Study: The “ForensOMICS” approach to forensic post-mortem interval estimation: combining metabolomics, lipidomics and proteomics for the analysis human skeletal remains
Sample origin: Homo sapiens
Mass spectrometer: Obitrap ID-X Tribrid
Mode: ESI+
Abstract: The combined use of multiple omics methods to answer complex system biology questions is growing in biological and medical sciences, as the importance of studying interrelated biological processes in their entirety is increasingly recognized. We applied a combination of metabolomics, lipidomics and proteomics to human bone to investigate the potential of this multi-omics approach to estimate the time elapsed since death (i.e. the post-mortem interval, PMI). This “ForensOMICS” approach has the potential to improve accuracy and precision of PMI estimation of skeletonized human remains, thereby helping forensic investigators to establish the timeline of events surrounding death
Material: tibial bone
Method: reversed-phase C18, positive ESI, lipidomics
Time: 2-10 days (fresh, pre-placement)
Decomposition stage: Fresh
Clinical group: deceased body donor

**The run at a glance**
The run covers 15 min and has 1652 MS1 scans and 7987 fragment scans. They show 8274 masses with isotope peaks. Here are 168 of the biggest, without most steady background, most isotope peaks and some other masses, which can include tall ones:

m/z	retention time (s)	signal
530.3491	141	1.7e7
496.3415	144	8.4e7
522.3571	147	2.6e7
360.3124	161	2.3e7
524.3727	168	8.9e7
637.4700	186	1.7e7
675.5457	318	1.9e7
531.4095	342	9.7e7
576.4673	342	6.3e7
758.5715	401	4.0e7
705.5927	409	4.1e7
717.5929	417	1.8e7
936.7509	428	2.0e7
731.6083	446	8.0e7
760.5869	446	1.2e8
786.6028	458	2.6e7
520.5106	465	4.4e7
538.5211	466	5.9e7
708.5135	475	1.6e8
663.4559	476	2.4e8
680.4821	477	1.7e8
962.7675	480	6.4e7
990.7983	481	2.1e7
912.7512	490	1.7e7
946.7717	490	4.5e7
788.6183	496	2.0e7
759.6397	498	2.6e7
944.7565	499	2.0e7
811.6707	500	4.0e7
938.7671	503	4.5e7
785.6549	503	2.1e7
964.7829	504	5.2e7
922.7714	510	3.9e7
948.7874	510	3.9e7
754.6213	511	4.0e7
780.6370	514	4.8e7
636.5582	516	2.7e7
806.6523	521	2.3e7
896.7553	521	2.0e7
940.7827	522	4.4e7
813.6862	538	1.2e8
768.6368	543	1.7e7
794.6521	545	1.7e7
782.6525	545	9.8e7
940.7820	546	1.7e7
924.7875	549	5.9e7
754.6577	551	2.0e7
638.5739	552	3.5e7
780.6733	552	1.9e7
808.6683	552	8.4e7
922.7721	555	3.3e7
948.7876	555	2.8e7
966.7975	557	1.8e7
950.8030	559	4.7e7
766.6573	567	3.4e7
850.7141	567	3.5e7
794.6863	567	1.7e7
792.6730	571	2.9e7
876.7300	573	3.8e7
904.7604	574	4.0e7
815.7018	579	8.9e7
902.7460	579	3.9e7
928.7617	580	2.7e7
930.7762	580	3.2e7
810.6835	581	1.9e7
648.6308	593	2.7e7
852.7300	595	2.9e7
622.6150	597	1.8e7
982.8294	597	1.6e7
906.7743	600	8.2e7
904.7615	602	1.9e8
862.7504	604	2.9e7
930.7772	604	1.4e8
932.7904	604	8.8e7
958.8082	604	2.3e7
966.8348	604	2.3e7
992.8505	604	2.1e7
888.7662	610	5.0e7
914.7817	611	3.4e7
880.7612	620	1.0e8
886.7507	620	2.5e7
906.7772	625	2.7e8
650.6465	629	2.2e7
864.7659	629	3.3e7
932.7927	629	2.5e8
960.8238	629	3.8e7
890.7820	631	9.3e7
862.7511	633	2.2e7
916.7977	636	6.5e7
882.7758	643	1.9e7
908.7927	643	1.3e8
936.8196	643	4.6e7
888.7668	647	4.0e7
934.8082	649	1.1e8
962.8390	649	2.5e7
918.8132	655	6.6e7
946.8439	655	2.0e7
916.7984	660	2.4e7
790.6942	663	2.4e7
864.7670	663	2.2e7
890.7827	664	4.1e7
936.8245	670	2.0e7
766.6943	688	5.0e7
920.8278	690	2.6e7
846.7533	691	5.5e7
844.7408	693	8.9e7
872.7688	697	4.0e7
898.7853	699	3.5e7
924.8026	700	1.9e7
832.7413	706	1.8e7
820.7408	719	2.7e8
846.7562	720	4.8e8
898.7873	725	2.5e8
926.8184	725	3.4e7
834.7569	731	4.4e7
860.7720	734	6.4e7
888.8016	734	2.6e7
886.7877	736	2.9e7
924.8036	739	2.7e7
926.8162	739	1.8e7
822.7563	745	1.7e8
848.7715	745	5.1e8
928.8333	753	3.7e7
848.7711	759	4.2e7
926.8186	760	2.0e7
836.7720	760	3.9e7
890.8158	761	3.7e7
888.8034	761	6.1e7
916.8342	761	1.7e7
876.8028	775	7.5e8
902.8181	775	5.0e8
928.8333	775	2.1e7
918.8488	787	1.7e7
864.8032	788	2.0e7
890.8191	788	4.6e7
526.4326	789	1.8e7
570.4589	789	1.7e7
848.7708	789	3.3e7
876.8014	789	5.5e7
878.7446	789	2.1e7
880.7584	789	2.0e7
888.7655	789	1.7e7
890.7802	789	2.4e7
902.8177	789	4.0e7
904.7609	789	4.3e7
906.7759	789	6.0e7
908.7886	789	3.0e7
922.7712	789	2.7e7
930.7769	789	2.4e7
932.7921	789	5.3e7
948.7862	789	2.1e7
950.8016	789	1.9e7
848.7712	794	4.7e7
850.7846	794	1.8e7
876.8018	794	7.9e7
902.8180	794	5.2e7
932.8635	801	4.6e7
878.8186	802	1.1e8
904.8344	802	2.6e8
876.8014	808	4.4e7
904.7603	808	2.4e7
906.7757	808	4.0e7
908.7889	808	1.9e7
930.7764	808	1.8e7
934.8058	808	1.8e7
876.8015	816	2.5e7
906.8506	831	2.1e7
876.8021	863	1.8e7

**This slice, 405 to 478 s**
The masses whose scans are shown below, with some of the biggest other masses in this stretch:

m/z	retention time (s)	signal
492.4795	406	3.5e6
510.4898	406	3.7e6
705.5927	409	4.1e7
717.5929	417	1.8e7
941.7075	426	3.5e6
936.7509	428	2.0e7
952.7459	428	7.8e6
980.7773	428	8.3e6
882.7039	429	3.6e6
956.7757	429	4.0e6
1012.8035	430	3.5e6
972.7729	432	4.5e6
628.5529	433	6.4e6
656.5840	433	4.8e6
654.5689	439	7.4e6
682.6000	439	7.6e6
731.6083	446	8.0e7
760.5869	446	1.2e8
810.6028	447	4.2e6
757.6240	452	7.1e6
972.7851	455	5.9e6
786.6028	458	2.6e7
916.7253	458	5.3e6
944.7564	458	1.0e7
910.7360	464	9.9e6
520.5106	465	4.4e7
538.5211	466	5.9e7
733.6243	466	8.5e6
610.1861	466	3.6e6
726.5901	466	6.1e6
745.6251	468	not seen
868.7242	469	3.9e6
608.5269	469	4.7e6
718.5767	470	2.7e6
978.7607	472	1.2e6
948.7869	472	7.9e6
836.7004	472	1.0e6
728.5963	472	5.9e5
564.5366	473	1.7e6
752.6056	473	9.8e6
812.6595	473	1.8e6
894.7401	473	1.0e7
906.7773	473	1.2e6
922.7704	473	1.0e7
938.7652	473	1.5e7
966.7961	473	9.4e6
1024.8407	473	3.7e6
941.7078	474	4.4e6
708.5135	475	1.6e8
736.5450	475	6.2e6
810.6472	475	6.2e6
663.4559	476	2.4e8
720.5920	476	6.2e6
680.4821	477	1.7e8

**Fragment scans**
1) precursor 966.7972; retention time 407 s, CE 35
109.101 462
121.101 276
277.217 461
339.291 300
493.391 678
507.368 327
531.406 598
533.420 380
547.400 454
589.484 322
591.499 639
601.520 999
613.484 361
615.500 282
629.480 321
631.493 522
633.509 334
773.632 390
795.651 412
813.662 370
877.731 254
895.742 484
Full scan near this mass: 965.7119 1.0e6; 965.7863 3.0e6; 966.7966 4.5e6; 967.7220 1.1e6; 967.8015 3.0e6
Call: By mass alone: 109.101 C8H13+. Formula: undetermined. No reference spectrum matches.

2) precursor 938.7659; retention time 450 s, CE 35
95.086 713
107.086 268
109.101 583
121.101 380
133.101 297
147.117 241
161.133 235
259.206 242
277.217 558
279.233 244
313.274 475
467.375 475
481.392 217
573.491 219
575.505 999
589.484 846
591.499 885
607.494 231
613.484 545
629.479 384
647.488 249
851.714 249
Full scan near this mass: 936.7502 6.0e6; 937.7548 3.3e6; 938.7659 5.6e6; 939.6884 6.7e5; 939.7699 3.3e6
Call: By mass alone: 161.133 C12H17+, 147.117 C11H15+, 133.101 C10H13+, 109.101 C8H13+, 107.086 C8H11+, 95.086 C7H11+. Formula: undetermined. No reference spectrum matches.

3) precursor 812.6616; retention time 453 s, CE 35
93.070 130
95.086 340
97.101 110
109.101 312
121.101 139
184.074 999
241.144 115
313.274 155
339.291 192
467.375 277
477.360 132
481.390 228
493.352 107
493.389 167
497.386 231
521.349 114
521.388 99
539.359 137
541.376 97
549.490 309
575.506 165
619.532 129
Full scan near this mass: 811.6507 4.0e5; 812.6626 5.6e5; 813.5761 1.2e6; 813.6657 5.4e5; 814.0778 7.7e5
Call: By mass alone: 109.101 C8H13+, 97.101 C7H13+, 95.086 C7H11+, 93.070 C7H9+. Formula: undetermined. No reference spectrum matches.

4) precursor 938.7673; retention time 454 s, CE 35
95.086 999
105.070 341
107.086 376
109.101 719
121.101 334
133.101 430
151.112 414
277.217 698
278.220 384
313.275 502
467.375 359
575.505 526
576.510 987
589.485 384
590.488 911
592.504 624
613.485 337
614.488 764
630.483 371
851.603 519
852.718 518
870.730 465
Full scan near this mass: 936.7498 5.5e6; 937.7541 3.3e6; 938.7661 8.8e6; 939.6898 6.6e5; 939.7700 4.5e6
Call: By mass alone: 151.112 C10H15O+, 133.101 C10H13+, 109.101 C8H13+, 107.086 C8H11+, 105.070 C8H9+, 95.086 C7H11+. Formula: undetermined. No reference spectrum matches.

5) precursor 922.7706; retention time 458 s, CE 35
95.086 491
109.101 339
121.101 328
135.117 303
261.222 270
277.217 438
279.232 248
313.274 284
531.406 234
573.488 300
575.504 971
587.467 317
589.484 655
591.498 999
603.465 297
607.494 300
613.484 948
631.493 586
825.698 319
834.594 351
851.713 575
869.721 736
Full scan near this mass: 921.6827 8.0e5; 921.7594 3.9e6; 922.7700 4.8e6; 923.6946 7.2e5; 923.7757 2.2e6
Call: Ion formula probably C55H104NO9+.
Annotated peaks: 869.721 = C55H97O7+ loss of 2 H2O + NH3; 851.713 = C55H95O6+; 825.698 = C53H93O6+; 607.494 = C37H67O6+; 591.498 = C37H67O5+; 589.484 = C37H65O5+; 575.504 = C37H67O4+; 573.488 = C37H65O4+; 313.274 = C19H37O3+; 279.232 = C18H31O2+; 277.217 = C18H29O2+; 261.222 = C18H29O+; 109.101 = C8H13+; 95.086 = C7H11+

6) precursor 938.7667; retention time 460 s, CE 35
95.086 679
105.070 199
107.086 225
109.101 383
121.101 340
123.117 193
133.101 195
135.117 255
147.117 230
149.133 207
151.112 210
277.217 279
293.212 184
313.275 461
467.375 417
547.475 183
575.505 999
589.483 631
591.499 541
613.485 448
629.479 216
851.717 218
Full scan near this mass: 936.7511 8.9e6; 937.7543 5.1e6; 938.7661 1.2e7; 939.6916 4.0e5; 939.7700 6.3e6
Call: By mass alone: 151.112 C10H15O+, 149.133 C11H17+, 147.117 C11H15+, 133.101 C10H13+, 123.117 C9H15+, 109.101 C8H13+, 107.086 C8H11+, 105.070 C8H9+, 95.086 C7H11+. Formula: undetermined. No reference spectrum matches.

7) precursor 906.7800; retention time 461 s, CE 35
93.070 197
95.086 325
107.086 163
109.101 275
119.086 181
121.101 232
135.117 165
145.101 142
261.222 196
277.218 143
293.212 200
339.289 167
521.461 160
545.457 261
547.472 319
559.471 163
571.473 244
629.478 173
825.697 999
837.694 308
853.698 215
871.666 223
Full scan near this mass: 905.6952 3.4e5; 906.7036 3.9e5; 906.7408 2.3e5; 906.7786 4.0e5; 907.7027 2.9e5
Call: Ion formula probably C55H104NO8+. The spectrum may be mixed.
Annotated peaks: 825.697 = C53H93O6+; 559.471 = C36H63O4+; 547.472 = C35H63O4+; 545.457 = C35H61O4+; 339.289 = C21H39O3+; 293.212 = C18H29O3+; 261.222 = C18H29O+; 145.101 = C11H13+; 119.086 = C9H11+; 109.101 = C8H13+; 107.086 = C8H11+; 95.086 = C7H11+; 93.070 = C7H9+

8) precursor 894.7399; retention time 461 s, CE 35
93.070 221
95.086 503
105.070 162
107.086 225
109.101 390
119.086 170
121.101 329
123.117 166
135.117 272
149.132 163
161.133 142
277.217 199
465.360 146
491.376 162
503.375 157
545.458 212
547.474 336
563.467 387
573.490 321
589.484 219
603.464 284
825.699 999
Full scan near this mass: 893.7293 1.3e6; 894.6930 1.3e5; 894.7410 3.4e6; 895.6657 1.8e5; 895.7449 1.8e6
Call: By mass alone: 161.133 C12H17+, 149.132 C11H17+, 123.117 C9H15+, 119.086 C9H11+, 109.101 C8H13+, 107.086 C8H11+, 105.070 C8H9+, 95.086 C7H11+, 93.070 C7H9+. Formula: undetermined. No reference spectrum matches.

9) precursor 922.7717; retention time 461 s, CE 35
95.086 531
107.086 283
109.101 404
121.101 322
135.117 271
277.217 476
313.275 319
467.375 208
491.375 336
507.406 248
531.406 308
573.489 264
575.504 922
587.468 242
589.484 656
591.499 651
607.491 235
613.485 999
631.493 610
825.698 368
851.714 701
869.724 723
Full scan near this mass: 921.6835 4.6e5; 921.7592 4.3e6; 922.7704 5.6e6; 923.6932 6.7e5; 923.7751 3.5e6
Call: Ion formula probably C55H104NO9+. (p = 0.66).
Annotated peaks: 869.724 = C55H97O7+ loss of 2 H2O + NH3; 851.714 = C55H95O6+; 825.698 = C53H93O6+; 607.491 = C37H67O6+; 591.499 = C37H67O5+; 589.484 = C37H65O5+; 575.504 = C37H67O4+; 573.489 = C37H65O4+; 507.406 = C31H55O5+; 491.375 = C30H51O5+; 467.375 = C28H51O5+; 313.275 = C19H37O3+; 277.217 = C18H29O2+; 109.101 = C8H13+; 107.086 = C8H11+; 95.086 = C7H11+

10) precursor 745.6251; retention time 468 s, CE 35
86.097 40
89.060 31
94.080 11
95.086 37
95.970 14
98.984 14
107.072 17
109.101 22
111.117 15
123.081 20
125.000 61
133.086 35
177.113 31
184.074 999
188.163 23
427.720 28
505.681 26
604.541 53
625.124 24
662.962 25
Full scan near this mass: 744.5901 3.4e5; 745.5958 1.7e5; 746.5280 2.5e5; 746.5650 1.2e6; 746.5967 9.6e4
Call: Lipid: SM 37:1;O2 (C42H85N2O6P, [M+H]+). Only the total of carbons and double bonds is known.
Annotated peaks: 604.541 = C35H75NO4P+; 184.074 = C5H15NO4P+; 125.000 = C2H6O4P+

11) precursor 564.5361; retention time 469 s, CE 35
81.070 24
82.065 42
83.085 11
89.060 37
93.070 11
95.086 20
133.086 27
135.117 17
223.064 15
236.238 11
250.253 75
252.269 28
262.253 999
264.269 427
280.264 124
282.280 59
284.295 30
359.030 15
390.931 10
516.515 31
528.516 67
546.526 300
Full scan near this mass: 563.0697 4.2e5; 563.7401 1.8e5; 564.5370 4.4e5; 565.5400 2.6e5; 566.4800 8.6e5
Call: Level 3: Cer 36:2;O2 | C36H69NO3 | [M+H]+.
Annotated peaks: 546.526 = C36H68NO2+ loss of H2O; 528.516 = C36H66NO+ loss of 2 H2O; 282.280 = C18H36NO+; 280.264 = C18H34NO+; 264.269 = C18H34N+; 262.253 = C18H32N+; 250.253 = C17H32N+; 82.065 = C5H8N+

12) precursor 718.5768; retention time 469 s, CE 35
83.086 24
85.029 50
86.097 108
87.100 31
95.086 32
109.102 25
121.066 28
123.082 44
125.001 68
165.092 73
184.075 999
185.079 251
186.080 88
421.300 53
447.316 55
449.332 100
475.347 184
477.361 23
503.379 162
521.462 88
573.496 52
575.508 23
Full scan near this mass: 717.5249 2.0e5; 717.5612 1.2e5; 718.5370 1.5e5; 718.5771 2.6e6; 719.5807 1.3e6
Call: Likely formula C40H80NO7P ([M+H]+, ion C40H81NO7P+). (p = 0.97). Class: Glycerophospholipids.
Annotated peaks: 184.075 = C12H10NO+; 86.097 = C5H12N+; 85.029 = C4H5O2+

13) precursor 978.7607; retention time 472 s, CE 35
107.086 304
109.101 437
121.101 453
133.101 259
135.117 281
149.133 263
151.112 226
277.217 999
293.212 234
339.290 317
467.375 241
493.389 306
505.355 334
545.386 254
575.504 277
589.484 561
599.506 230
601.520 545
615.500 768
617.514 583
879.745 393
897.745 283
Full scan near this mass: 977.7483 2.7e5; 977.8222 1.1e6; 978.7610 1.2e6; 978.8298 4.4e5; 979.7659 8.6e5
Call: By mass alone: 151.112 C10H15O+, 149.133 C11H17+, 133.101 C10H13+, 109.101 C8H13+, 107.086 C8H11+. Formula: undetermined. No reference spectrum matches.

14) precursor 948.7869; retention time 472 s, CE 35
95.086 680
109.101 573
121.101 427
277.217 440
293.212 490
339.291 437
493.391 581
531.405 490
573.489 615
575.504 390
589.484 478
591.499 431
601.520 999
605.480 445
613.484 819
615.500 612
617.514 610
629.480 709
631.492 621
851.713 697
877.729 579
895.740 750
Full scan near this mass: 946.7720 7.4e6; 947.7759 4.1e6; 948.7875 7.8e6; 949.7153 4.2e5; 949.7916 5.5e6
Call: By mass alone: 109.101 C8H13+, 95.086 C7H11+. Formula: undetermined. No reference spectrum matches.

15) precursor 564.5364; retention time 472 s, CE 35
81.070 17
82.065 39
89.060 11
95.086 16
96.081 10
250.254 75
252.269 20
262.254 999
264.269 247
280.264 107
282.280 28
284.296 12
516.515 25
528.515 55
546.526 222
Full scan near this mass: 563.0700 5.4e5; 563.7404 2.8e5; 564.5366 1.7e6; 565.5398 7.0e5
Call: A weak lead: Cer 36:2;O2, C36H69NO3, [M+H]+. (p = 0.64).
Annotated peaks: 546.526 = C36H68NO2+ loss of H2O; 528.515 = C36H66NO+ loss of 2 H2O; 280.264 = C18H34NO+; 264.269 = C18H34N+; 262.254 = C18H32N+; 250.254 = C17H32N+

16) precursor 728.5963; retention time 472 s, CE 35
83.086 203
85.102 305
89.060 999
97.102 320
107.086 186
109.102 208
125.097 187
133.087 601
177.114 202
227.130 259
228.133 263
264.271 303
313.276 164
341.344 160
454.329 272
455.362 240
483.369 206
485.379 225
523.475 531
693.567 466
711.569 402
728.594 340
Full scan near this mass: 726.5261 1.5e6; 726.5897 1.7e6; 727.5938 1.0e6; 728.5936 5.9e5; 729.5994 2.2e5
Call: Ion formula probably C42H83NO6P+. Another ion of the same compound would help confirm this.

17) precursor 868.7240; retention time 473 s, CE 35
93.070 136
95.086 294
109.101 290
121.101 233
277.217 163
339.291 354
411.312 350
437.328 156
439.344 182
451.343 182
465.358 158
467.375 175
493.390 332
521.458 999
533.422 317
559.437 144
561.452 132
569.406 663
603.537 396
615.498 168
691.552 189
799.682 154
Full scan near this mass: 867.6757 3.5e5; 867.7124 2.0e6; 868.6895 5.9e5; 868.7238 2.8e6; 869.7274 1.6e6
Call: By mass alone: 109.101 C8H13+, 95.086 C7H11+, 93.070 C7H9+. Formula: undetermined. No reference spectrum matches.

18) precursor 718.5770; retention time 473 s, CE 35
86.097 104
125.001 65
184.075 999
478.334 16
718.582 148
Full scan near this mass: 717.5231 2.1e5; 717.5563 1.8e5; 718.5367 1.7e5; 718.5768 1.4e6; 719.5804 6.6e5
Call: Likely formula C40H80NO7P ([M+H]+, ion C40H81NO7P+). (p = 0.97). Class: Glycerophospholipids.
Annotated peaks: 718.582 = C40H81NO7P+ (precursor); 184.075 = C12H10NO+; 86.097 = C5H12N+

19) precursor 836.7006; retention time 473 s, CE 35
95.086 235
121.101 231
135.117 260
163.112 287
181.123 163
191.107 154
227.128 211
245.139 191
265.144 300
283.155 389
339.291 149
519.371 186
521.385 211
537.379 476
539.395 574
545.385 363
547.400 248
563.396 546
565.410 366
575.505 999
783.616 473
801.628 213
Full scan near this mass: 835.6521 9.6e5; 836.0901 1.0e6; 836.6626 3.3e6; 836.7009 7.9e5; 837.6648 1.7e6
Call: Ion formula probably C50H94NO8+. The spectrum may be mixed.
Annotated peaks: 575.505 = C37H67O4+; 565.410 = C33H57O7+; 539.395 = C31H55O7+; 537.379 = C31H53O7+; 521.385 = C31H53O6+; 339.291 = C21H39O3+; 283.155 = C15H23O5+; 265.144 = C15H21O4+; 245.139 = C12H21O5+; 227.128 = C12H19O4+; 191.107 = C12H15O2+; 181.123 = C11H17O2+; 163.112 = C11H15O+; 95.086 = C7H11+

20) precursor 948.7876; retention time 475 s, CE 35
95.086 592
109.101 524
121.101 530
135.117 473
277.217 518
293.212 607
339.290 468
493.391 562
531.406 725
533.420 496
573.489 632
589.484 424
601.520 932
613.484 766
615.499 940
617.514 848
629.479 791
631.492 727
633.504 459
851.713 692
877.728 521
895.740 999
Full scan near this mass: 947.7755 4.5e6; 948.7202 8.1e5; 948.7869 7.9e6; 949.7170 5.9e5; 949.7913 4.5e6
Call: By mass alone: 109.101 C8H13+, 95.086 C7H11+. Formula: undetermined. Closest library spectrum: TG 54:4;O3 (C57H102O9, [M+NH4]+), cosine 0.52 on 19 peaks; too weak to name it.

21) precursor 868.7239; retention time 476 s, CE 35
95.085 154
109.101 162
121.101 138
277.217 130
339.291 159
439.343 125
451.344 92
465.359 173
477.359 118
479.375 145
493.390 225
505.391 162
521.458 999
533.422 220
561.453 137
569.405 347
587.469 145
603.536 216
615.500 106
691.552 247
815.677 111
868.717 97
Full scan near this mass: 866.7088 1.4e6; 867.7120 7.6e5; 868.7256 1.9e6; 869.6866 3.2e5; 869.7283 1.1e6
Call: By mass alone: 109.101 C8H13+, 95.085 C7H11+. Formula: undetermined. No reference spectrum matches.

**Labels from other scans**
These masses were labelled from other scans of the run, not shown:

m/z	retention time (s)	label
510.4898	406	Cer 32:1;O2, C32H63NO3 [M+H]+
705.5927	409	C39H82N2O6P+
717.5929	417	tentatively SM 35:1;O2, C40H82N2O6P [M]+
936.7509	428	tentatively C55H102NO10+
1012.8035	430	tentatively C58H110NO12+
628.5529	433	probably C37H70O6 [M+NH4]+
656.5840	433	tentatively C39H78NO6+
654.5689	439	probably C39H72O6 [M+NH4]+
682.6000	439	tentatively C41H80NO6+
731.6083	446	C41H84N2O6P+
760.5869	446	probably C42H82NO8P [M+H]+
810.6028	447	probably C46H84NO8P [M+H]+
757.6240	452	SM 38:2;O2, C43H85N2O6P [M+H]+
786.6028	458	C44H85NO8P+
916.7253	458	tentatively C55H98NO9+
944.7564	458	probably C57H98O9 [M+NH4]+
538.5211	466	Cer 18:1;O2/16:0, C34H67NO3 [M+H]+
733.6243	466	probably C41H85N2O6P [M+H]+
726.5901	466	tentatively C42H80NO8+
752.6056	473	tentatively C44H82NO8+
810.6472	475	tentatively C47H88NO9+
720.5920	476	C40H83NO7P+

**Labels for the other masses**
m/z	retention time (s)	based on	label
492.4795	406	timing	probably [M+H-H2O]+ of the molecule that gives 510.4898 (Cer 32:1;O2)
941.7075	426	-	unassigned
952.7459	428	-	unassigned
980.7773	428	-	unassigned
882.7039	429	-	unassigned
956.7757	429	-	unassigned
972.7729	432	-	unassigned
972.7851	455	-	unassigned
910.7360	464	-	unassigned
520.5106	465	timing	probably [M+H-H2O]+ of the molecule that gives 538.5211 (Cer 18:1;O2/16:0)
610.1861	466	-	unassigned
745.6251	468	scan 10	SM 37:1;O2, C42H85N2O6P [M+H]+ (not in the survey scan, so doubtful)
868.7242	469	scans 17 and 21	unassigned
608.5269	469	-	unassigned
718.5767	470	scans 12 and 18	probably C40H80NO7P [M+H]+
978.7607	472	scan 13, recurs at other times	unassigned (perhaps background, or a peak's tail)
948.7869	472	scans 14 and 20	unassigned
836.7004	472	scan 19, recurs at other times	tentatively C50H94NO8+ (the spectrum may be mixed) (perhaps background, or a peak's tail)
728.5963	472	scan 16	tentatively C42H83NO6P+
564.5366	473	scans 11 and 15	Cer 36:2;O2, C36H69NO3 [M+H]+
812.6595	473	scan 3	unassigned
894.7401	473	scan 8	unassigned
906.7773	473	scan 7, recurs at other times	tentatively C55H104NO8+ (the spectrum may be mixed) (perhaps background, or a peak's tail)
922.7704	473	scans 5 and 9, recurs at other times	tentatively C55H104NO9+ (perhaps background, or a peak's tail)
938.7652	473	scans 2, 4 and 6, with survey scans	probably an isotope peak of 936.7518
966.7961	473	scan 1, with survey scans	probably an isotope peak of 964.7816
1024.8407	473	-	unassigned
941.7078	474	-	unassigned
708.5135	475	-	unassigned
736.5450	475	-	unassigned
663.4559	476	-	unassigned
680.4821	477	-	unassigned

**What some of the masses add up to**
- At 406 s, 2 masses probably come from one molecule, Cer 32:1;O2 (C32H63NO3): 510.4898 [M+H]+ and 492.4795 [M+H-H2O]+.
- At 466 s, 2 masses probably come from one molecule, Cer 18:1;O2/16:0 (C34H67NO3): 538.5211 [M+H]+ and 520.5106 [M+H-H2O]+.